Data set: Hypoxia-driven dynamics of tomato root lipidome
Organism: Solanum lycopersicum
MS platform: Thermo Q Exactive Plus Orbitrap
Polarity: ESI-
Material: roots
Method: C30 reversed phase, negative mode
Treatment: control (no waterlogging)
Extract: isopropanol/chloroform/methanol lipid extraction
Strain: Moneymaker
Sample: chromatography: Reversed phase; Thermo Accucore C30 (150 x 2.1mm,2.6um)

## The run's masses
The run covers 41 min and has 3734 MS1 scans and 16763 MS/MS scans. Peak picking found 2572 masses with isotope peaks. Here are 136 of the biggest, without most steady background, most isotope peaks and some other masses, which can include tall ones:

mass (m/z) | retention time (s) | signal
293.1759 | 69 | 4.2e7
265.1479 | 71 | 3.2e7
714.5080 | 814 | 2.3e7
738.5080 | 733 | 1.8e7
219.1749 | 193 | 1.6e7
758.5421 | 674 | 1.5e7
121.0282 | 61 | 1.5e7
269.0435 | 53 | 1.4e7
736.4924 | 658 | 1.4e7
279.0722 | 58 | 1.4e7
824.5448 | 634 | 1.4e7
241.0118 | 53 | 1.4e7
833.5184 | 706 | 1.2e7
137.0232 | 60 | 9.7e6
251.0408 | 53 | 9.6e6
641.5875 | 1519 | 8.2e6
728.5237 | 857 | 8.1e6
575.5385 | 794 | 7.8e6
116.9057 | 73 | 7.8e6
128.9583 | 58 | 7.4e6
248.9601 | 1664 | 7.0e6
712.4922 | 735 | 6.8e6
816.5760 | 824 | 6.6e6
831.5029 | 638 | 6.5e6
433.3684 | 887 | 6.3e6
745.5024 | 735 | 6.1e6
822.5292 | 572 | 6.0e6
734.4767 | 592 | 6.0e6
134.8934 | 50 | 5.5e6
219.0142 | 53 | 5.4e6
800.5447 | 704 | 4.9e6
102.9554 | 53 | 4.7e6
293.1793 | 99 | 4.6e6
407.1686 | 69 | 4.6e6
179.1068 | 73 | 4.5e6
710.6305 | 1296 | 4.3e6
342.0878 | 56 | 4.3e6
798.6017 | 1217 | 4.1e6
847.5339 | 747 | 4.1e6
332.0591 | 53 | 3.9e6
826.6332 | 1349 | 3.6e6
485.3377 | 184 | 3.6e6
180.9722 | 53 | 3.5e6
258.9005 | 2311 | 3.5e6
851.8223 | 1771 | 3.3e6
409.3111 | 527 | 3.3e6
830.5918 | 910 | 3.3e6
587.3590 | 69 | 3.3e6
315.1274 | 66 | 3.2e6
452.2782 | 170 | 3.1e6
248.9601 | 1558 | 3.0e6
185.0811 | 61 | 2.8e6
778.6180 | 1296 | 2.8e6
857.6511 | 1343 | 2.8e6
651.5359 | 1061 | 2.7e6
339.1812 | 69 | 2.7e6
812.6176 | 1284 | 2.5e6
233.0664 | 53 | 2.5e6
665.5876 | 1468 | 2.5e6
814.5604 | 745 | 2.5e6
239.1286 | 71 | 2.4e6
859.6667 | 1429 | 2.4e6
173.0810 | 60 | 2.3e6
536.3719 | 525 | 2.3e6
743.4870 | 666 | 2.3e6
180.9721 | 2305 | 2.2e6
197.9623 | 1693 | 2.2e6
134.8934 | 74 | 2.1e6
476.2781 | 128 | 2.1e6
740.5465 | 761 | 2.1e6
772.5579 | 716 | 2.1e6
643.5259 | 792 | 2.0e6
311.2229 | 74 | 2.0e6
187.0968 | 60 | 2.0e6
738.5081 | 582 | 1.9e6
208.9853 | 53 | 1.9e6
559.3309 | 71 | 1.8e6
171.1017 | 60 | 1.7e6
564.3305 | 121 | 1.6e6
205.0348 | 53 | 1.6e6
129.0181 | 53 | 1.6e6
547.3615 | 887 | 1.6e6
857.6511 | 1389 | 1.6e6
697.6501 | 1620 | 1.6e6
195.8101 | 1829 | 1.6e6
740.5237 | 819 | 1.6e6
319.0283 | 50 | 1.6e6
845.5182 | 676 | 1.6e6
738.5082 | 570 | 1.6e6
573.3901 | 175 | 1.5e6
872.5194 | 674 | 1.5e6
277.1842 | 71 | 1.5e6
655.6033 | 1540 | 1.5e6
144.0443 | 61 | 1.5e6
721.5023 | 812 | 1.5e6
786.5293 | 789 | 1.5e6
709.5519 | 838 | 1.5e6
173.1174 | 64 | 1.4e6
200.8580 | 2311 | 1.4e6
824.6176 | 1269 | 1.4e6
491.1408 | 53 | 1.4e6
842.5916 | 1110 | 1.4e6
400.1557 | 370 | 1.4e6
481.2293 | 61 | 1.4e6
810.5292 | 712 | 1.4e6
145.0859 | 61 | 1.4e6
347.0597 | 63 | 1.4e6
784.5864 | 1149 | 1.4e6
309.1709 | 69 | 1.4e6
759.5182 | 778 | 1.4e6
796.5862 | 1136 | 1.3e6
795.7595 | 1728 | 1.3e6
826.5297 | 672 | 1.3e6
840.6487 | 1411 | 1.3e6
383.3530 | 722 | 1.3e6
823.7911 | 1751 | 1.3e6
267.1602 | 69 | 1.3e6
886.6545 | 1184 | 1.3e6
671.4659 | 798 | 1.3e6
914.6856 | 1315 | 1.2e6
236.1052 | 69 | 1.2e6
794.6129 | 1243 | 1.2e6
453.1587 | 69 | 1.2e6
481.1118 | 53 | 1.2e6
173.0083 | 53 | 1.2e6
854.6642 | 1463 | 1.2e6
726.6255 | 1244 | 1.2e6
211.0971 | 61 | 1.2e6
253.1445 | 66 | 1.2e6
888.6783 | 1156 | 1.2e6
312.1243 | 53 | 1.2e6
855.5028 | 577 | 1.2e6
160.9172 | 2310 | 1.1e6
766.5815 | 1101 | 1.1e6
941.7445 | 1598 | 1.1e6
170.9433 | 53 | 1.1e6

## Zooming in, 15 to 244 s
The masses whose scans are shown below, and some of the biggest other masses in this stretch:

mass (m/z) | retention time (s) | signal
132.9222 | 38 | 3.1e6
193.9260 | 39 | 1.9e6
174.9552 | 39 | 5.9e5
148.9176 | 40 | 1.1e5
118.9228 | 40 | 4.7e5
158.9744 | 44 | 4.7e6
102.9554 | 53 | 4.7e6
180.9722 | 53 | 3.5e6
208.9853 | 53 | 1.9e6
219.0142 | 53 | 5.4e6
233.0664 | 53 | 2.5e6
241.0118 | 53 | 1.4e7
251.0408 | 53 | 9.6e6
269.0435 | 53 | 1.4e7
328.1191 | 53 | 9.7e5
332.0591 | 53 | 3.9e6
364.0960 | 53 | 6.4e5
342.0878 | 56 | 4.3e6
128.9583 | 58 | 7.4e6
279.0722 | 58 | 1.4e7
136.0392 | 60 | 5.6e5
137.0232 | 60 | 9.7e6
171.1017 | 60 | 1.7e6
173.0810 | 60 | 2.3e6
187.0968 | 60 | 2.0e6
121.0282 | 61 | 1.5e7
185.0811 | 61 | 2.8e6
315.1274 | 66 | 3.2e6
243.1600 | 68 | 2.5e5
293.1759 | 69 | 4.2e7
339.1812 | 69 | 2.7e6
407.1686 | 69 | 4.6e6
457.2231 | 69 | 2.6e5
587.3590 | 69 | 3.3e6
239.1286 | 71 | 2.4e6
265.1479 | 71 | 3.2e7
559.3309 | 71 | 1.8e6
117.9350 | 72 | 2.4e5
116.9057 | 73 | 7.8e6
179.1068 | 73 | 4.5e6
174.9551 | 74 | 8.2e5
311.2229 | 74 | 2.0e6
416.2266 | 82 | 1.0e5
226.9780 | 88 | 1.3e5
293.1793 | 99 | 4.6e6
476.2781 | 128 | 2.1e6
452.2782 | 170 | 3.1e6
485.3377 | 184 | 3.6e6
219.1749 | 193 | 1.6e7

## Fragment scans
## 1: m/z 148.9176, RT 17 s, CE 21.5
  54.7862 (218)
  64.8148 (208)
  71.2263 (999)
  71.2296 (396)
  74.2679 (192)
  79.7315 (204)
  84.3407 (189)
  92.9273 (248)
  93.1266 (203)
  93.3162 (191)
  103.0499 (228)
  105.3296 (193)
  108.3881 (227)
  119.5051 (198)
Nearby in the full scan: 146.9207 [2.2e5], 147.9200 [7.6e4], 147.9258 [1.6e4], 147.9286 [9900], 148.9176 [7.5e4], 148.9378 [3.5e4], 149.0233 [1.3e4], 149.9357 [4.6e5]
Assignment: Reads as inorganic or metal-containing ion. This scan alone may not settle the call. (p = 0.78)

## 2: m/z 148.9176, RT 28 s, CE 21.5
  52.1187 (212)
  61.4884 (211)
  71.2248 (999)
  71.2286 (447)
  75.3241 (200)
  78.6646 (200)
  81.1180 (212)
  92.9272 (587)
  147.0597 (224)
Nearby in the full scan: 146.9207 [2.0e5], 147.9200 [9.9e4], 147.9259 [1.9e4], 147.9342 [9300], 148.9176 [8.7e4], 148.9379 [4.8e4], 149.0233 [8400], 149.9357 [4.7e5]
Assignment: Reads as inorganic or metal-containing ion. This scan alone may not settle the call. (p = 0.78)

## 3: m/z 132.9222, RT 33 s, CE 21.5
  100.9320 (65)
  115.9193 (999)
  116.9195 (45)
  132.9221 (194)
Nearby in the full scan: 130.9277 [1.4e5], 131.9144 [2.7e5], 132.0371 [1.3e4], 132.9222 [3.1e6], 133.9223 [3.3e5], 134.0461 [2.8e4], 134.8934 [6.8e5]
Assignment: Reads as inorganic or metal-containing ion. This scan alone may not settle the call. (p = 0.78)

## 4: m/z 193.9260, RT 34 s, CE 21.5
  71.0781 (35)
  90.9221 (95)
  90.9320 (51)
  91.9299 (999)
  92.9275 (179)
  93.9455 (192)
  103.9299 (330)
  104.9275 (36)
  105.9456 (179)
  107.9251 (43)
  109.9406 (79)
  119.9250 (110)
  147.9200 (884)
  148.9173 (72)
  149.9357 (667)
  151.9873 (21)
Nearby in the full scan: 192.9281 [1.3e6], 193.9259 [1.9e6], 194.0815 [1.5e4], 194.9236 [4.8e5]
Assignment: Reads as inorganic or metal-containing ion. (p = 0.80)

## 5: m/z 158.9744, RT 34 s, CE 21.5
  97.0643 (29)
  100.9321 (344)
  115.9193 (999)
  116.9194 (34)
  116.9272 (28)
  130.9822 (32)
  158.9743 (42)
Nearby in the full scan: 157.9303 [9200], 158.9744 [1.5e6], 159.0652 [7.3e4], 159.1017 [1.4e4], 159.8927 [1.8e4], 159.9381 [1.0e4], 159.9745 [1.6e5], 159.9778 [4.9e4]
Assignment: Reads as inorganic or metal-containing ion. (p = 0.80)

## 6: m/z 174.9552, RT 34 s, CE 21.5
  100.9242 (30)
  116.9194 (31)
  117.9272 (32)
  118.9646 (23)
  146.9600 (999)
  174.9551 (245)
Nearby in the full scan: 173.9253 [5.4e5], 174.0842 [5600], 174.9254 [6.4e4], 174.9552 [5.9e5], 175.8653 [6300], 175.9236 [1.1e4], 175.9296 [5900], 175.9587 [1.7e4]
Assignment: Reads as inorganic or metal-containing ion. (p = 0.80)

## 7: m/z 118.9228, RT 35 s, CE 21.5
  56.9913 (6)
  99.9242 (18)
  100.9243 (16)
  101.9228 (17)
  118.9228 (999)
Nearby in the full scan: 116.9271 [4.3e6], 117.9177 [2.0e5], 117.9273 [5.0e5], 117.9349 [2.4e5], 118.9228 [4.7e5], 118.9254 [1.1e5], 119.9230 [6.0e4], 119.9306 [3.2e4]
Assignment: Reads as inorganic or metal-containing ion. (p = 0.80)

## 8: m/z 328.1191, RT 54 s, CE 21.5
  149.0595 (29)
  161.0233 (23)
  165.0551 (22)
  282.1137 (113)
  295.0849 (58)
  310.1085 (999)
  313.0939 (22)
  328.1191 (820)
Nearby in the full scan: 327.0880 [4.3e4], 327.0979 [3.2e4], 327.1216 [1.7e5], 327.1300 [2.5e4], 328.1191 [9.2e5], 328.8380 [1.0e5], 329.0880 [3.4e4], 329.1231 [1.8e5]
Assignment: C18H19NO5, seen as [M-H]-. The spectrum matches N-trans-Feruloyloctopamine, c1cc(O)c(OC)cc1C=CC(=O)NCC(O)c1ccc(O)cc1 (MSI level 2). No standard was run, so an isomer is possible.
Annotated peaks:
  161.0233: C9H5O3-
  310.1085: C18H16NO4- (loss of H2O)
  328.1191: precursor

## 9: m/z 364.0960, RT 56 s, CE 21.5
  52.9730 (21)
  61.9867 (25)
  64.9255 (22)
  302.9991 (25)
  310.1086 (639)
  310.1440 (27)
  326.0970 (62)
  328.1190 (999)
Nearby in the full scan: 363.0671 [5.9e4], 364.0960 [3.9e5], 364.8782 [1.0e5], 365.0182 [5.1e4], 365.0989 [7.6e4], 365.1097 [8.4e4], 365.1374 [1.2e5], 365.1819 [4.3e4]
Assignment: Comes out with scan 8, and the two masses fit one molecule, C18H19NO5, as [M-H]- there and [M+Cl]- here. That would make the ion C18H19ClNO5-.
Annotated peaks:
  310.1086: C18H16NO4-
  328.1190: C18H18NO5- (loss of HCl)

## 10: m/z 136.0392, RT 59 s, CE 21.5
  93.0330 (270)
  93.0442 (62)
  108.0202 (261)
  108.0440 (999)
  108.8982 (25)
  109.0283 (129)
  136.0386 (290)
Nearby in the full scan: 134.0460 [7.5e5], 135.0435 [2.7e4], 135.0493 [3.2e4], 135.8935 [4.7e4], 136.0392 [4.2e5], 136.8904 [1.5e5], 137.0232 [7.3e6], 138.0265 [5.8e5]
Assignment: Neutral losses: HCN to 109.0283, CO to 108.0440, HNCO to 93.0330.

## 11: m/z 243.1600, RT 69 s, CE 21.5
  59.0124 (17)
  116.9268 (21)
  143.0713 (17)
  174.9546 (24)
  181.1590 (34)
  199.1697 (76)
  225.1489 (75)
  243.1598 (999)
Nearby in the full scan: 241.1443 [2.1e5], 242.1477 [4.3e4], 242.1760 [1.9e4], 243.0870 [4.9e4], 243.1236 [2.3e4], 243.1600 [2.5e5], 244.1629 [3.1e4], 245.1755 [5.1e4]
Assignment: Ion C13H23O4-, likely [M-H]- of C13H24O4; structure open. (p = 0.97).
Annotated peaks:
  143.0713: C7H11O3-
  181.1590: C12H21O- (loss of CH2O3)
  199.1697: C12H23O2- (loss of CO2)
  225.1489: C13H21O3- (loss of H2O)
  243.1598: precursor
Ranked candidates for C13H24O4 [M-H]-:
  0.09 3,3,7,7-tetramethylnonanedioic acid, CC(C)(CCCC(C)(C)CC(=O)O)CC(=O)O
  0.04 Brassylic acid, O=C(O)CCCCCCCCCCCC(=O)O
  0.03 4,4,6,6-tetramethylnonanedioic acid, CC(C)(CCC(=O)O)CC(C)(C)CCC(=O)O
  0.84 not listed

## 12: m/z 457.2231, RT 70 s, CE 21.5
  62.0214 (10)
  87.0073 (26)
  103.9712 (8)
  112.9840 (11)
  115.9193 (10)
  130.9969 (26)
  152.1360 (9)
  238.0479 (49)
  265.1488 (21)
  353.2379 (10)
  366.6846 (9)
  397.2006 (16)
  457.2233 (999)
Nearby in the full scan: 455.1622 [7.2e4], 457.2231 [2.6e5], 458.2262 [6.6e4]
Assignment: Tentative composition C26H33O7-.

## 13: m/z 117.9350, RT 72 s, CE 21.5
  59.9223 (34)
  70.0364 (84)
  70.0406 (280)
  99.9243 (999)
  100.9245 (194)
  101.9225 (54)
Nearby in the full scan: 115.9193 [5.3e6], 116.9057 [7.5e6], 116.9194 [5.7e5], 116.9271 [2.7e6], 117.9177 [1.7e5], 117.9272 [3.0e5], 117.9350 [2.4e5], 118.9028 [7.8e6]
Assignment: Neutral losses: H2O to 99.9243. The spectrum may be mixed.

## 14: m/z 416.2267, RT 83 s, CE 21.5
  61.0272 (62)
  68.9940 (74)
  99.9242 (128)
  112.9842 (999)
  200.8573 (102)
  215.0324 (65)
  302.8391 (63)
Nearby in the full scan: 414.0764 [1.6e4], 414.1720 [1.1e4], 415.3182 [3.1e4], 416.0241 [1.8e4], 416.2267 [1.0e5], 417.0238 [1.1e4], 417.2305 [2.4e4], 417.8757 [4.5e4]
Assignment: The ion is C18H33F3NO6-. This ion alone may not settle the call.

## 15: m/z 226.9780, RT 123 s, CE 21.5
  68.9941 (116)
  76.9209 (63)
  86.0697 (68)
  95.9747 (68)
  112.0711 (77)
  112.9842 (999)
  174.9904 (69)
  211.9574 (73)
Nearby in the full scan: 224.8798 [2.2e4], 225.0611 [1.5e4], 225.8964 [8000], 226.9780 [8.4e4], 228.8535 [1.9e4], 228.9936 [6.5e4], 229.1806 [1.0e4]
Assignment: Reads as inorganic or metal-containing ion. (p = 0.65)

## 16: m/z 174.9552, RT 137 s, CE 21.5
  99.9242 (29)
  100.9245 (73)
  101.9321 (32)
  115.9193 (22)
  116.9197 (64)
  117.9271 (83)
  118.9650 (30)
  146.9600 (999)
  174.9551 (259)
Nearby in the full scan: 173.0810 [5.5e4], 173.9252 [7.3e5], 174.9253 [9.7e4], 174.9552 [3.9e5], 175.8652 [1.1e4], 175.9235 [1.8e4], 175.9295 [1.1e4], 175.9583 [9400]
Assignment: Reads as inorganic or metal-containing ion. (p = 0.80)

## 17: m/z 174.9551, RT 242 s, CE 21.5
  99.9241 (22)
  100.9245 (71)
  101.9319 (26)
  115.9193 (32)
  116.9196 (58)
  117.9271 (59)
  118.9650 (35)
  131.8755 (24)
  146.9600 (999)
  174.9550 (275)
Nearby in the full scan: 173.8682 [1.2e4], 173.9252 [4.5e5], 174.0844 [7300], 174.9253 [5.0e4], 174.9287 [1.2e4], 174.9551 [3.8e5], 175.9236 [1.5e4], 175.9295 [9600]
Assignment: Reads as inorganic or metal-containing ion. (p = 0.80)

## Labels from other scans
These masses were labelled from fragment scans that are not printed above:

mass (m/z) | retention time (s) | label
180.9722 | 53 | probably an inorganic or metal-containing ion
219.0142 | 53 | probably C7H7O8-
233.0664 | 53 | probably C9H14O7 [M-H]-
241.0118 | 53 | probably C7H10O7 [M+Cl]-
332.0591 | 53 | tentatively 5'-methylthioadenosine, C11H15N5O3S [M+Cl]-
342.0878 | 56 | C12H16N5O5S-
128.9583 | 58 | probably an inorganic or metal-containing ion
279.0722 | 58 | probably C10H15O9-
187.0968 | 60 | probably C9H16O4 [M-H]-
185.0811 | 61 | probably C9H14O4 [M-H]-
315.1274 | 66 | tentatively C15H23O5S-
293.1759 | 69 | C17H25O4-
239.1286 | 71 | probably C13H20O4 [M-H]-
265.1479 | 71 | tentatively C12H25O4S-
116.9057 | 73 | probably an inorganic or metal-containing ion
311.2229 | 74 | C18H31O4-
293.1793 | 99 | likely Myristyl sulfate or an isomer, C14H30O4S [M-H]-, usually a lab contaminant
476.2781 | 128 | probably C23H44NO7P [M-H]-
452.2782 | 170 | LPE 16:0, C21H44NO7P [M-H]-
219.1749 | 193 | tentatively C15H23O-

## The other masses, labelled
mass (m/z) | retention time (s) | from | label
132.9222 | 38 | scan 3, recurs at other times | probably an inorganic or metal-containing ion (perhaps background, or a peak's tail)
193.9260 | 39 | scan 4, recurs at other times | probably an inorganic or metal-containing ion (perhaps background, or a peak's tail)
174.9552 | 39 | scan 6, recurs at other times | probably an inorganic or metal-containing ion (perhaps background, or a peak's tail)
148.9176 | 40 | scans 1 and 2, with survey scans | probably an isotope peak of 146.9222
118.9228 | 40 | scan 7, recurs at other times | probably an inorganic or metal-containing ion (perhaps background, or a peak's tail)
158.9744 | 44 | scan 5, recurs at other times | probably an inorganic or metal-containing ion (perhaps background, or a peak's tail)
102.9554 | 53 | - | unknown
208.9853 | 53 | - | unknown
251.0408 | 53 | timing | probably [M+HCOO]- of the molecule that gives 241.0118 (C7H10O7)
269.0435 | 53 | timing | probably [M+Cl]- of the molecule that gives 233.0664 (C9H14O7)
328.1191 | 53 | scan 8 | putatively N-trans-Feruloyloctopamine, C18H19NO5 [M-H]-
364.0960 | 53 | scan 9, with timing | probably [M+Cl]- of the molecule that gives 328.1191 (putatively N-trans-Feruloyloctopamine)
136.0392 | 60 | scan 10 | unknown
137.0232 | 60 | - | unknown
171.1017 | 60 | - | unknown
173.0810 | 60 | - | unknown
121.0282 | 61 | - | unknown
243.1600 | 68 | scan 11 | probably C13H24O4 [M-H]-
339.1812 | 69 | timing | probably [M+HCOO]- of the molecule that gives 293.1759 (C17H26O4)
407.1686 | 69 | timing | probably [M+CF3COO]- of the molecule that gives 293.1759 (C17H26O4)
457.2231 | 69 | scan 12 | tentatively C26H33O7-
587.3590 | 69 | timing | probably [2M-H]- of the molecule that gives 293.1759 (C17H26O4)
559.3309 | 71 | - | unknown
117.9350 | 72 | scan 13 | unknown
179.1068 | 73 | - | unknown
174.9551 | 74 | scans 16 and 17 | probably an inorganic or metal-containing ion
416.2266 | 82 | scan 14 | probably C18H33F3NO6-
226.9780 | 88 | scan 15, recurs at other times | probably an inorganic or metal-containing ion (perhaps background, or a peak's tail)
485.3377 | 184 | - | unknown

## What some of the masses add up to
- At 53 s, 2 masses probably come from one molecule, putatively N-trans-Feruloyloctopamine (C18H19NO5): 328.1191 [M-H]- and 364.0960 [M+Cl]-.
- At 53 s, 2 masses probably come from one molecule, C7H10O7: 241.0118 [M+Cl]- and 251.0408 [M+HCOO]-.
- At 53 s, 2 masses probably come from one molecule, C9H14O7: 233.0664 [M-H]- and 269.0435 [M+Cl]-.
- At 69 s, 4 masses probably come from one molecule, C17H26O4: 293.1759 [M-H]-, 339.1812 [M+HCOO]-, 407.1686 [M+CF3COO]- and 587.3590 [2M-H]-.